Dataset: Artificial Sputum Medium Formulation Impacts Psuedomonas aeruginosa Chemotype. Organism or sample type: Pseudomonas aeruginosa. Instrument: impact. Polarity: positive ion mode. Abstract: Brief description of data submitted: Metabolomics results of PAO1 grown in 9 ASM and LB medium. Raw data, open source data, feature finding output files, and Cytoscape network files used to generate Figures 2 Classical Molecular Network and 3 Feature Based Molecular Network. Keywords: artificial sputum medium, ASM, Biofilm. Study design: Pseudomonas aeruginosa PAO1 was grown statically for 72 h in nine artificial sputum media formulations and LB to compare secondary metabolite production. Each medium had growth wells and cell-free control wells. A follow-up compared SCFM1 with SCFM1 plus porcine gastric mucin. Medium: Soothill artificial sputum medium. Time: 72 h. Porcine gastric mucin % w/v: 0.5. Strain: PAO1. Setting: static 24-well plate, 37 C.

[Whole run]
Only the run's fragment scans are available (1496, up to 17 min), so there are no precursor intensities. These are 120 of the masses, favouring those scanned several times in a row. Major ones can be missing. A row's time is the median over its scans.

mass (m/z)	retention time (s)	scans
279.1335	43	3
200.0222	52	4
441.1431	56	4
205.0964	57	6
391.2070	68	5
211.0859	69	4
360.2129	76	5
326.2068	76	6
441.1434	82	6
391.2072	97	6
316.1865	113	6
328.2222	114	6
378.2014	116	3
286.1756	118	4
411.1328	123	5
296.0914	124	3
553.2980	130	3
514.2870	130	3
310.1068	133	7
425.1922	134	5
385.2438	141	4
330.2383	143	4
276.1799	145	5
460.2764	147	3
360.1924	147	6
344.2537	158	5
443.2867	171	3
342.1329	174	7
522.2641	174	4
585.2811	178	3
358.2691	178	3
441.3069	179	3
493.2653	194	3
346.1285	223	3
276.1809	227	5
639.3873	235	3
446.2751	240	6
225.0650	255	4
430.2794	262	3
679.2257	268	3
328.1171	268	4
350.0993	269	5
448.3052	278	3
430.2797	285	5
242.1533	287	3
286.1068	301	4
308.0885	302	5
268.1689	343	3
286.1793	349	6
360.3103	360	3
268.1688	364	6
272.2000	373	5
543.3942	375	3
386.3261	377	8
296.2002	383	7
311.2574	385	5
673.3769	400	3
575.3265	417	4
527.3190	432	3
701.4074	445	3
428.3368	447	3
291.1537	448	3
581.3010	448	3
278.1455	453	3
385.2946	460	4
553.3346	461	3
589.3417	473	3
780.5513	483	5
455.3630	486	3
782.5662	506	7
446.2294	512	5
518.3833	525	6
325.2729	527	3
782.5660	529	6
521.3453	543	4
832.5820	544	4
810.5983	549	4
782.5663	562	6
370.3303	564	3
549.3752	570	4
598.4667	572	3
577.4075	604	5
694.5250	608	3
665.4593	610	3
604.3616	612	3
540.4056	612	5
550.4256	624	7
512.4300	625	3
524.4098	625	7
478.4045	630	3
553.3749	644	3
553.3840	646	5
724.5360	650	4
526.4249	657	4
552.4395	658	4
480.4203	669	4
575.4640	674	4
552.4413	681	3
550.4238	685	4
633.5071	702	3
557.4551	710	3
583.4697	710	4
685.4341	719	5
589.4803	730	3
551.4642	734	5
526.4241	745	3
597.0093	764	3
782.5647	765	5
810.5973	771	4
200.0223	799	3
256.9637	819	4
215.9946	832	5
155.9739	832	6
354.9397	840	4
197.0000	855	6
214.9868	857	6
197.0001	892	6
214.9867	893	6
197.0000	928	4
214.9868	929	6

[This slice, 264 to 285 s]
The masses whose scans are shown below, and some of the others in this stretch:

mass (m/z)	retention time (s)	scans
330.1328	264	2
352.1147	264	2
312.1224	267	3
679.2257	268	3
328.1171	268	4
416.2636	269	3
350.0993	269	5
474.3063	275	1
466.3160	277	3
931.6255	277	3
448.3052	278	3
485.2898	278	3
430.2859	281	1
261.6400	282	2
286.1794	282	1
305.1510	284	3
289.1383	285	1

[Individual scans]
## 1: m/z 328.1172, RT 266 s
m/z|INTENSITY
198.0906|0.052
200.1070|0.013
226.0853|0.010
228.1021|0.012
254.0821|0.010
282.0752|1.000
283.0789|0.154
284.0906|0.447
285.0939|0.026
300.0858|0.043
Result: C18H18NO5+; most likely C18H17NO5 as [M+H]+. No structure assigned. Estimated probability 0.73.
Peaks: 198.0906: C13H12NO+ (loss of C5H6O4); 282.0752: C16H12NO4+ (loss of C2H6O); 284.0906: C16H14NO4+ (loss of C2H4O); 300.0858: C16H14NO5+ (loss of C2H4)

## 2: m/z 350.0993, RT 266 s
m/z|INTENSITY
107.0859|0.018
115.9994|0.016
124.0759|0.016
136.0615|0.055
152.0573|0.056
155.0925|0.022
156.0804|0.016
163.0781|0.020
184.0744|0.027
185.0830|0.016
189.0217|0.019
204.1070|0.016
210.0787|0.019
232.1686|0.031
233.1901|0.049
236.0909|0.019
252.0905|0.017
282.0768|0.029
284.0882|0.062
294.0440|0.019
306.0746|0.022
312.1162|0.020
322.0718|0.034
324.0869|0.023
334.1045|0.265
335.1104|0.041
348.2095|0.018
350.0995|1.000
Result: Comes out with scan 1, and together they fit one molecule, C18H17NO5, as [M+H]+ there and [M+Na]+ here. The ion is then C18H17NNaO5+.

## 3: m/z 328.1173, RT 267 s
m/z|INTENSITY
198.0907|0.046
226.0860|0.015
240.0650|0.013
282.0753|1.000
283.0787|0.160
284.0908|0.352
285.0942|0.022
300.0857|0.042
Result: C18H18NO5+; most likely C18H17NO5 as [M+H]+. No structure assigned. Estimated probability 0.73.
Peaks: 198.0907: C13H12NO+ (loss of C5H6O4); 282.0753: C16H12NO4+ (loss of C2H6O); 284.0908: C16H14NO4+ (loss of C2H4O); 300.0857: C16H14NO5+ (loss of C2H4)

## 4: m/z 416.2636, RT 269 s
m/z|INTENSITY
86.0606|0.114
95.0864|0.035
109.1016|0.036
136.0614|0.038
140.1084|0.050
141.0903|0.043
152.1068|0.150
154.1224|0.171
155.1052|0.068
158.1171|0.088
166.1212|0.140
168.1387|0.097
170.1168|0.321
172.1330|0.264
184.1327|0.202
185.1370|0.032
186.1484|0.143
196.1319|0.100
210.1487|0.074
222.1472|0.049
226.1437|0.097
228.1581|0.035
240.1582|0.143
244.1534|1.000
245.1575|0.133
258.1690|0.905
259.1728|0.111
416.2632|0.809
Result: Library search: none. Formula candidates: C21H38NO7+ 0.57. Under C21H38NO7+: fragment formulas: 258.1690 C13H24NO4+, 244.1534 C12H22NO4+, 240.1582 C13H22NO3+, 226.1437 C12H20NO3+, 222.1472 C13H20NO2+, 210.1487 C12H20NO2+, 196.1319 C11H18NO2+, 186.1484 C10H20NO2+, 184.1327 C10H18NO2+, 172.1330 C9H18NO2+, 170.1168 C9H16NO2+, 168.1387 C10H18NO+, 158.1171 C8H16NO2+, 154.1224 C9H16NO+, 152.1068 C9H14NO+, 141.0903 C8H13O2+.

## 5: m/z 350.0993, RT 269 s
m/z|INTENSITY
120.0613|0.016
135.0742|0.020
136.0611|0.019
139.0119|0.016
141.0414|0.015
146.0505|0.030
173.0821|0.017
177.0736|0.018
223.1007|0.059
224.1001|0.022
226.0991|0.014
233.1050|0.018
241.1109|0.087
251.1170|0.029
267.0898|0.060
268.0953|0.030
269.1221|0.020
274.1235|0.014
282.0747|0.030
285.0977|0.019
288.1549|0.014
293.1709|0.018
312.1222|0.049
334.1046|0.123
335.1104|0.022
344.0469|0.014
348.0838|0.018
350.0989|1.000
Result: Appears at about the same time as scan 1, and together they fit one molecule, C18H17NO5, as [M+H]+ there and [M+Na]+ here. That would make the ion C18H17NNaO5+.

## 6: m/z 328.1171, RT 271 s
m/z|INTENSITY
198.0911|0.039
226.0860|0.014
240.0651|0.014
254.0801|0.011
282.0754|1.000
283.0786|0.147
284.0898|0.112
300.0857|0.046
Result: C18H18NO5+; most likely C18H17NO5 as [M+H]+. No structure assigned. Estimated probability 0.73.
Peaks: 282.0754: C16H12NO4+ (loss of C2H6O); 284.0898: C16H14NO4+ (loss of C2H4O); 300.0857: C16H14NO5+ (loss of C2H4)

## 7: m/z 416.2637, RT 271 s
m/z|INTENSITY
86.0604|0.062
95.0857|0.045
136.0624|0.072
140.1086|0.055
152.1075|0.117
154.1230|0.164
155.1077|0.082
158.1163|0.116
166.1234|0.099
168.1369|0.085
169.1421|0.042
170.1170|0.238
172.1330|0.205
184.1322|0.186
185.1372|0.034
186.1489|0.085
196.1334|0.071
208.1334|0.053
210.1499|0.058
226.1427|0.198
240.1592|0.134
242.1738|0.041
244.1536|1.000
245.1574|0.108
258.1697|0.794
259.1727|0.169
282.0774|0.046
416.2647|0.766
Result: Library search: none. Formula candidates: C21H38NO7+ 0.59. Under C21H38NO7+: fragment formulas: 258.1697 C13H24NO4+, 244.1536 C12H22NO4+, 242.1738 C13H24NO3+, 240.1592 C13H22NO3+, 226.1427 C12H20NO3+, 208.1334 C12H18NO2+, 196.1334 C11H18NO2+, 186.1489 C10H20NO2+, 184.1322 C10H18NO2+, 172.1330 C9H18NO2+, 170.1170 C9H16NO2+, 168.1369 C10H18NO+, 158.1163 C8H16NO2+, 154.1230 C9H16NO+, 152.1075 C9H14NO+, 95.0857 C7H11+.

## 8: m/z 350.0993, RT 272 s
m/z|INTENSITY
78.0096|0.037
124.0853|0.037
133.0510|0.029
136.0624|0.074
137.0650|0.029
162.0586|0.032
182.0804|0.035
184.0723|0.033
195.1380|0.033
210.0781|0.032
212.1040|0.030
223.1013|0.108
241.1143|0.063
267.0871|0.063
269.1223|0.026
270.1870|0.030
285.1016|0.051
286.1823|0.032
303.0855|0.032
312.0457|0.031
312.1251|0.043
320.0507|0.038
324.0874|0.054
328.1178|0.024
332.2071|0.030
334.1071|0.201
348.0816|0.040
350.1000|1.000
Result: Appears at about the same time as scan 1, and the two masses fit one molecule, C18H17NO5, as [M+H]+ there and [M+Na]+ here. So this ion is probably C18H17NNaO5+.

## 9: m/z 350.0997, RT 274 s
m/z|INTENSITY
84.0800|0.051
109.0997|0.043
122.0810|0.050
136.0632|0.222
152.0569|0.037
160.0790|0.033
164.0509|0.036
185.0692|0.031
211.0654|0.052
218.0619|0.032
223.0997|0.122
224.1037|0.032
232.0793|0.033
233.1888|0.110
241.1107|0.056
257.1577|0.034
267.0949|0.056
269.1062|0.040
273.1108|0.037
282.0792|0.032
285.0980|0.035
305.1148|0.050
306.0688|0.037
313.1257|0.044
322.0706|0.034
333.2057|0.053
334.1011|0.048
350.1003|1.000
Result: Elutes with scan 1, and the two masses fit one molecule, C18H17NO5, as [M+H]+ there and [M+Na]+ here. The ion is then C18H17NNaO5+.

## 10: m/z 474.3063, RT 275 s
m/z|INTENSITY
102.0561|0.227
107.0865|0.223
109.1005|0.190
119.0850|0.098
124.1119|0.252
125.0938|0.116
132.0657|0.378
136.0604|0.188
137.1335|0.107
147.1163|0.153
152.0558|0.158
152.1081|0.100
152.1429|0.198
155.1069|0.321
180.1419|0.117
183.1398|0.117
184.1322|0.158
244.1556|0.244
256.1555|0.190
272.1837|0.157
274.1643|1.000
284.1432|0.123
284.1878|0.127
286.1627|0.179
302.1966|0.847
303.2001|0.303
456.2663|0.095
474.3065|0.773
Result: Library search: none. Formula: undetermined. Small ions: 155.1069 C9H15O2+, 152.1429 C10H18N+, 147.1163 C11H15+, 132.0657 C5H10NO3+, 124.1119 C8H14N+, 119.0850 C9H11+, 109.1005 C8H13+.

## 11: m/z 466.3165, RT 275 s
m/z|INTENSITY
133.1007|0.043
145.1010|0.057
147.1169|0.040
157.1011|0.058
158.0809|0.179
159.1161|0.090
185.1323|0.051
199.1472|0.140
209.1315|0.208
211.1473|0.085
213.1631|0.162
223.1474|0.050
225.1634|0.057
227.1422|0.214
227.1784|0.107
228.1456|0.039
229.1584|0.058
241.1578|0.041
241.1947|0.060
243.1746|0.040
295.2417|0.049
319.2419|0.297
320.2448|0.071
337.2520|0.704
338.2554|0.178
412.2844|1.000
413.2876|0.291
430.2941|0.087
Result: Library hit: glycocholic acid; C26H43NO6; [M+H]+; C12(C)C(O)CC3C(C(O)CC4CC(O)CCC43C)C1CCC2C(C)CCC(O)=NCC(=O)O. Class: Lipids and lipid-like molecules > Steroids and steroid derivatives.
Peaks: 133.1007: C10H13+; 145.1010: C11H13+; 147.1169: C11H15+; 157.1011: C12H13+; 158.0809: C7H12NO3+ (piece *C(C)CCC(O)=NCC(=O)O); 159.1161: C12H15+; 185.1323: C14H17+; 199.1472: C15H19+; 209.1315: C16H17+; 211.1473: C16H19+; 213.1631: C16H21+; 223.1474: C17H19+; 225.1634: C17H21+; 227.1422: C16H19O+; 227.1784: C17H23+; 241.1578: C17H21O+; 241.1947: C18H25+; 243.1746: C17H23O+; 319.2419: C24H31+; 337.2520: C24H33O+; 412.2844: C26H38NO3+ (loss of 3 H2O); 430.2941: C26H40NO4+ (loss of 2 H2O)

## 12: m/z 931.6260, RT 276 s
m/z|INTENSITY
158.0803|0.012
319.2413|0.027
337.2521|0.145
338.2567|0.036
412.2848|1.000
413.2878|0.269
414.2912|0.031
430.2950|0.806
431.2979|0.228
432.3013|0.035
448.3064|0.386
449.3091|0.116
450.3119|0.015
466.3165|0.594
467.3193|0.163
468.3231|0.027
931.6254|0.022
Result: Comes out with scan 11, and the two masses fit one molecule, C26H43NO6, as [M+H]+ there and [2M+H]+ here. The ion is then C52H87N2O12+.
Peaks: 337.2521: C24H33O+; 412.2848: C26H38NO3+; 430.2950: C26H40NO4+; 448.3064: C26H42NO5+; 466.3165: C26H44NO6+; 931.6254: precursor

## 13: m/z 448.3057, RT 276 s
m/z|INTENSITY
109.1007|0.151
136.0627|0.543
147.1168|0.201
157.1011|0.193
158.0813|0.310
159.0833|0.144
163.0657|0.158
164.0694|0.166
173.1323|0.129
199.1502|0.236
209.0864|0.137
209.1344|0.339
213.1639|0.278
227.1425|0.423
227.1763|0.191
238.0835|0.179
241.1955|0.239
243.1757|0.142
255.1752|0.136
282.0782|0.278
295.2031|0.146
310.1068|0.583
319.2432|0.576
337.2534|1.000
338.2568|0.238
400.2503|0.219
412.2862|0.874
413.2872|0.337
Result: The ion is C26H42NO5+.

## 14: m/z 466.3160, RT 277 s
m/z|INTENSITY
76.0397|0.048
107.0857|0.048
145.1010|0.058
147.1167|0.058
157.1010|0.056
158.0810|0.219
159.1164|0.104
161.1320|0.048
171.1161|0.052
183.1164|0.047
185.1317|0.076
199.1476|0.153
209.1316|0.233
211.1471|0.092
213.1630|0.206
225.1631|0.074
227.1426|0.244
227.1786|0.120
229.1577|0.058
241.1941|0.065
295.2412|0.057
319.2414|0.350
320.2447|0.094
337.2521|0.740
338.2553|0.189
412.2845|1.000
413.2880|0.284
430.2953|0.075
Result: [M+H]+ of glycocholic acid (C26H43NO6); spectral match. CC(CCC(O)=NCC(=O)O)C1CCC2C3C(O)CC4CC(O)CCC4(C)C3CC(O)C12C. Compound class: Steroids and steroid derivatives.
Peaks: 76.0397: C2H6NO2+; 107.0857: C8H11+; 145.1010: C11H13+; 147.1167: C11H15+; 157.1010: C12H13+; 158.0810: C7H12NO3+ (piece *C(C)CCC(O)=NCC(=O)O); 159.1164: C12H15+; 161.1320: C12H17+; 171.1161: C13H15+; 183.1164: C14H15+; 185.1317: C14H17+; 199.1476: C15H19+; 209.1316: C16H17+; 211.1471: C16H19+; 213.1630: C16H21+; 225.1631: C17H21+; 227.1426: C16H19O+; 227.1786: C17H23+; 241.1941: C18H25+; 319.2414: C24H31+; 337.2521: C24H33O+; 412.2845: C26H38NO3+ (loss of 3 H2O); 430.2953: C26H40NO4+ (loss of 2 H2O)

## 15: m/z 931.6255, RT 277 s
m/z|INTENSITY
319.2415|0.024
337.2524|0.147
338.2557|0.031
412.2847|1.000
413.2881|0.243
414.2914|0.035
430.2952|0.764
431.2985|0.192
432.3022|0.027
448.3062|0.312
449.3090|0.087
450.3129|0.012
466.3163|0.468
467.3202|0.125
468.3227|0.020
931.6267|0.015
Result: Comes out with scan 11, and the two masses fit one molecule, C26H43NO6, as [M+H]+ there and [2M+H]+ here. That would make the ion C52H87N2O12+.
Peaks: 337.2524: C24H33O+; 412.2847: C26H38NO3+; 430.2952: C26H40NO4+; 448.3062: C26H42NO5+; 466.3163: C26H44NO6+; 931.6267: precursor

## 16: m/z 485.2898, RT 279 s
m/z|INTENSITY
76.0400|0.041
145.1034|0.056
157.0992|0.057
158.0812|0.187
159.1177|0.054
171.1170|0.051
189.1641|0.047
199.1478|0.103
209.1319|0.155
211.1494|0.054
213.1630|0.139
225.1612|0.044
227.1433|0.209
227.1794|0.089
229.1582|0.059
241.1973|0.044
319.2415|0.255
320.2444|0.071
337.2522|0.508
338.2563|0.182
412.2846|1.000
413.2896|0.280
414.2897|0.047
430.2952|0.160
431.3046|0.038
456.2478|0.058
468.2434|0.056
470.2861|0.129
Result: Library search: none. Formula: undetermined. Small ions: 171.1170 C13H15+, 158.0812 C7H12NO3+.

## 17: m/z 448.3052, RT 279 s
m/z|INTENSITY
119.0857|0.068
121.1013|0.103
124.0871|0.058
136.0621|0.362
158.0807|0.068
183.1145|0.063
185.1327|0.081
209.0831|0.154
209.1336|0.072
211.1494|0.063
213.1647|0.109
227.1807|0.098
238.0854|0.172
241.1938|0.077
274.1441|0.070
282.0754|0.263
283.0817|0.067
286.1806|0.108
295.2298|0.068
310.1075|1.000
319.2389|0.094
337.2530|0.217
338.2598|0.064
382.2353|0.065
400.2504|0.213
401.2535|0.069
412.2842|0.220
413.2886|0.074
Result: The ion is C26H42NO5+. Some main peaks are unassigned, so the spectrum may be mixed.

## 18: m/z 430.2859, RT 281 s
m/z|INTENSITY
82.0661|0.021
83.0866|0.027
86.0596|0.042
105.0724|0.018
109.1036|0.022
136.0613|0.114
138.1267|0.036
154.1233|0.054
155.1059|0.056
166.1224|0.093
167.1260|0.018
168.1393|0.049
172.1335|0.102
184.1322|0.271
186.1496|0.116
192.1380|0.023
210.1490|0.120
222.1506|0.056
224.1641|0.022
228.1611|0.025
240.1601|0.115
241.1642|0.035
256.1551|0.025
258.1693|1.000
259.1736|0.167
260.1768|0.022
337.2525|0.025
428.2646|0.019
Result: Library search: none. Formula: undetermined. Small ions: 172.1335 C9H18NO2+, 166.1224 C10H16NO+.

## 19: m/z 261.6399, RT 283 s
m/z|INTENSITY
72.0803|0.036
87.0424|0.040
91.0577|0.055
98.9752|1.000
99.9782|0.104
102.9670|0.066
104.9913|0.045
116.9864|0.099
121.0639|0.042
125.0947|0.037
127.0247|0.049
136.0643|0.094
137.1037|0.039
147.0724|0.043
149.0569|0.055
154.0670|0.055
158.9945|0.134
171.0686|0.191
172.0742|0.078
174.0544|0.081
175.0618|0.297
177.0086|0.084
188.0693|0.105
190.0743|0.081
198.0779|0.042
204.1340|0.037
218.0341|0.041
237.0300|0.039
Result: Reads as inorganic or metal-containing ion. This scan alone may not settle the call. Estimated probability 0.78.

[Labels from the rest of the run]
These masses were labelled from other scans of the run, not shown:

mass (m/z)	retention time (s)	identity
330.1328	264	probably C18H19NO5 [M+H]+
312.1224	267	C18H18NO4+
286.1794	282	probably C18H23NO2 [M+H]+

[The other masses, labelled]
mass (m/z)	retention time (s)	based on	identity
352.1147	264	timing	probably [M+Na]+ of the molecule that gives 330.1328 (C18H19NO5)
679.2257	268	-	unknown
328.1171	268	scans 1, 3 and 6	probably C18H17NO5 [M+H]+
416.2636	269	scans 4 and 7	unknown
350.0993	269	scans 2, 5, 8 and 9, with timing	probably [M+Na]+ of the molecule that gives 328.1171 (C18H17NO5)
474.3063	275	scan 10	unknown
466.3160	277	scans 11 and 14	putatively glycocholic acid, C26H43NO6 [M+H]+
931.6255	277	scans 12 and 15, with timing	probably [2M+H]+ of the molecule that gives 466.3160 (putatively glycocholic acid)
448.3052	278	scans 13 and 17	probably C26H42NO5+
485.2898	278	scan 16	unknown
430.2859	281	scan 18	unknown
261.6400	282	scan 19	probably an inorganic or metal-containing ion
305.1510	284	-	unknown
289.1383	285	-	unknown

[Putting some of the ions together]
- At 264 s, 2 masses probably come from one molecule, C18H19NO5: 330.1328 [M+H]+ and 352.1147 [M+Na]+.
- At 268 s, 2 masses probably come from one molecule, C18H17NO5: 328.1171 [M+H]+ and 350.0993 [M+Na]+.
- At 277 s, 2 masses probably come from one molecule, putatively glycocholic acid (C26H43NO6): 466.3160 [M+H]+ and 931.6255 [2M+H]+.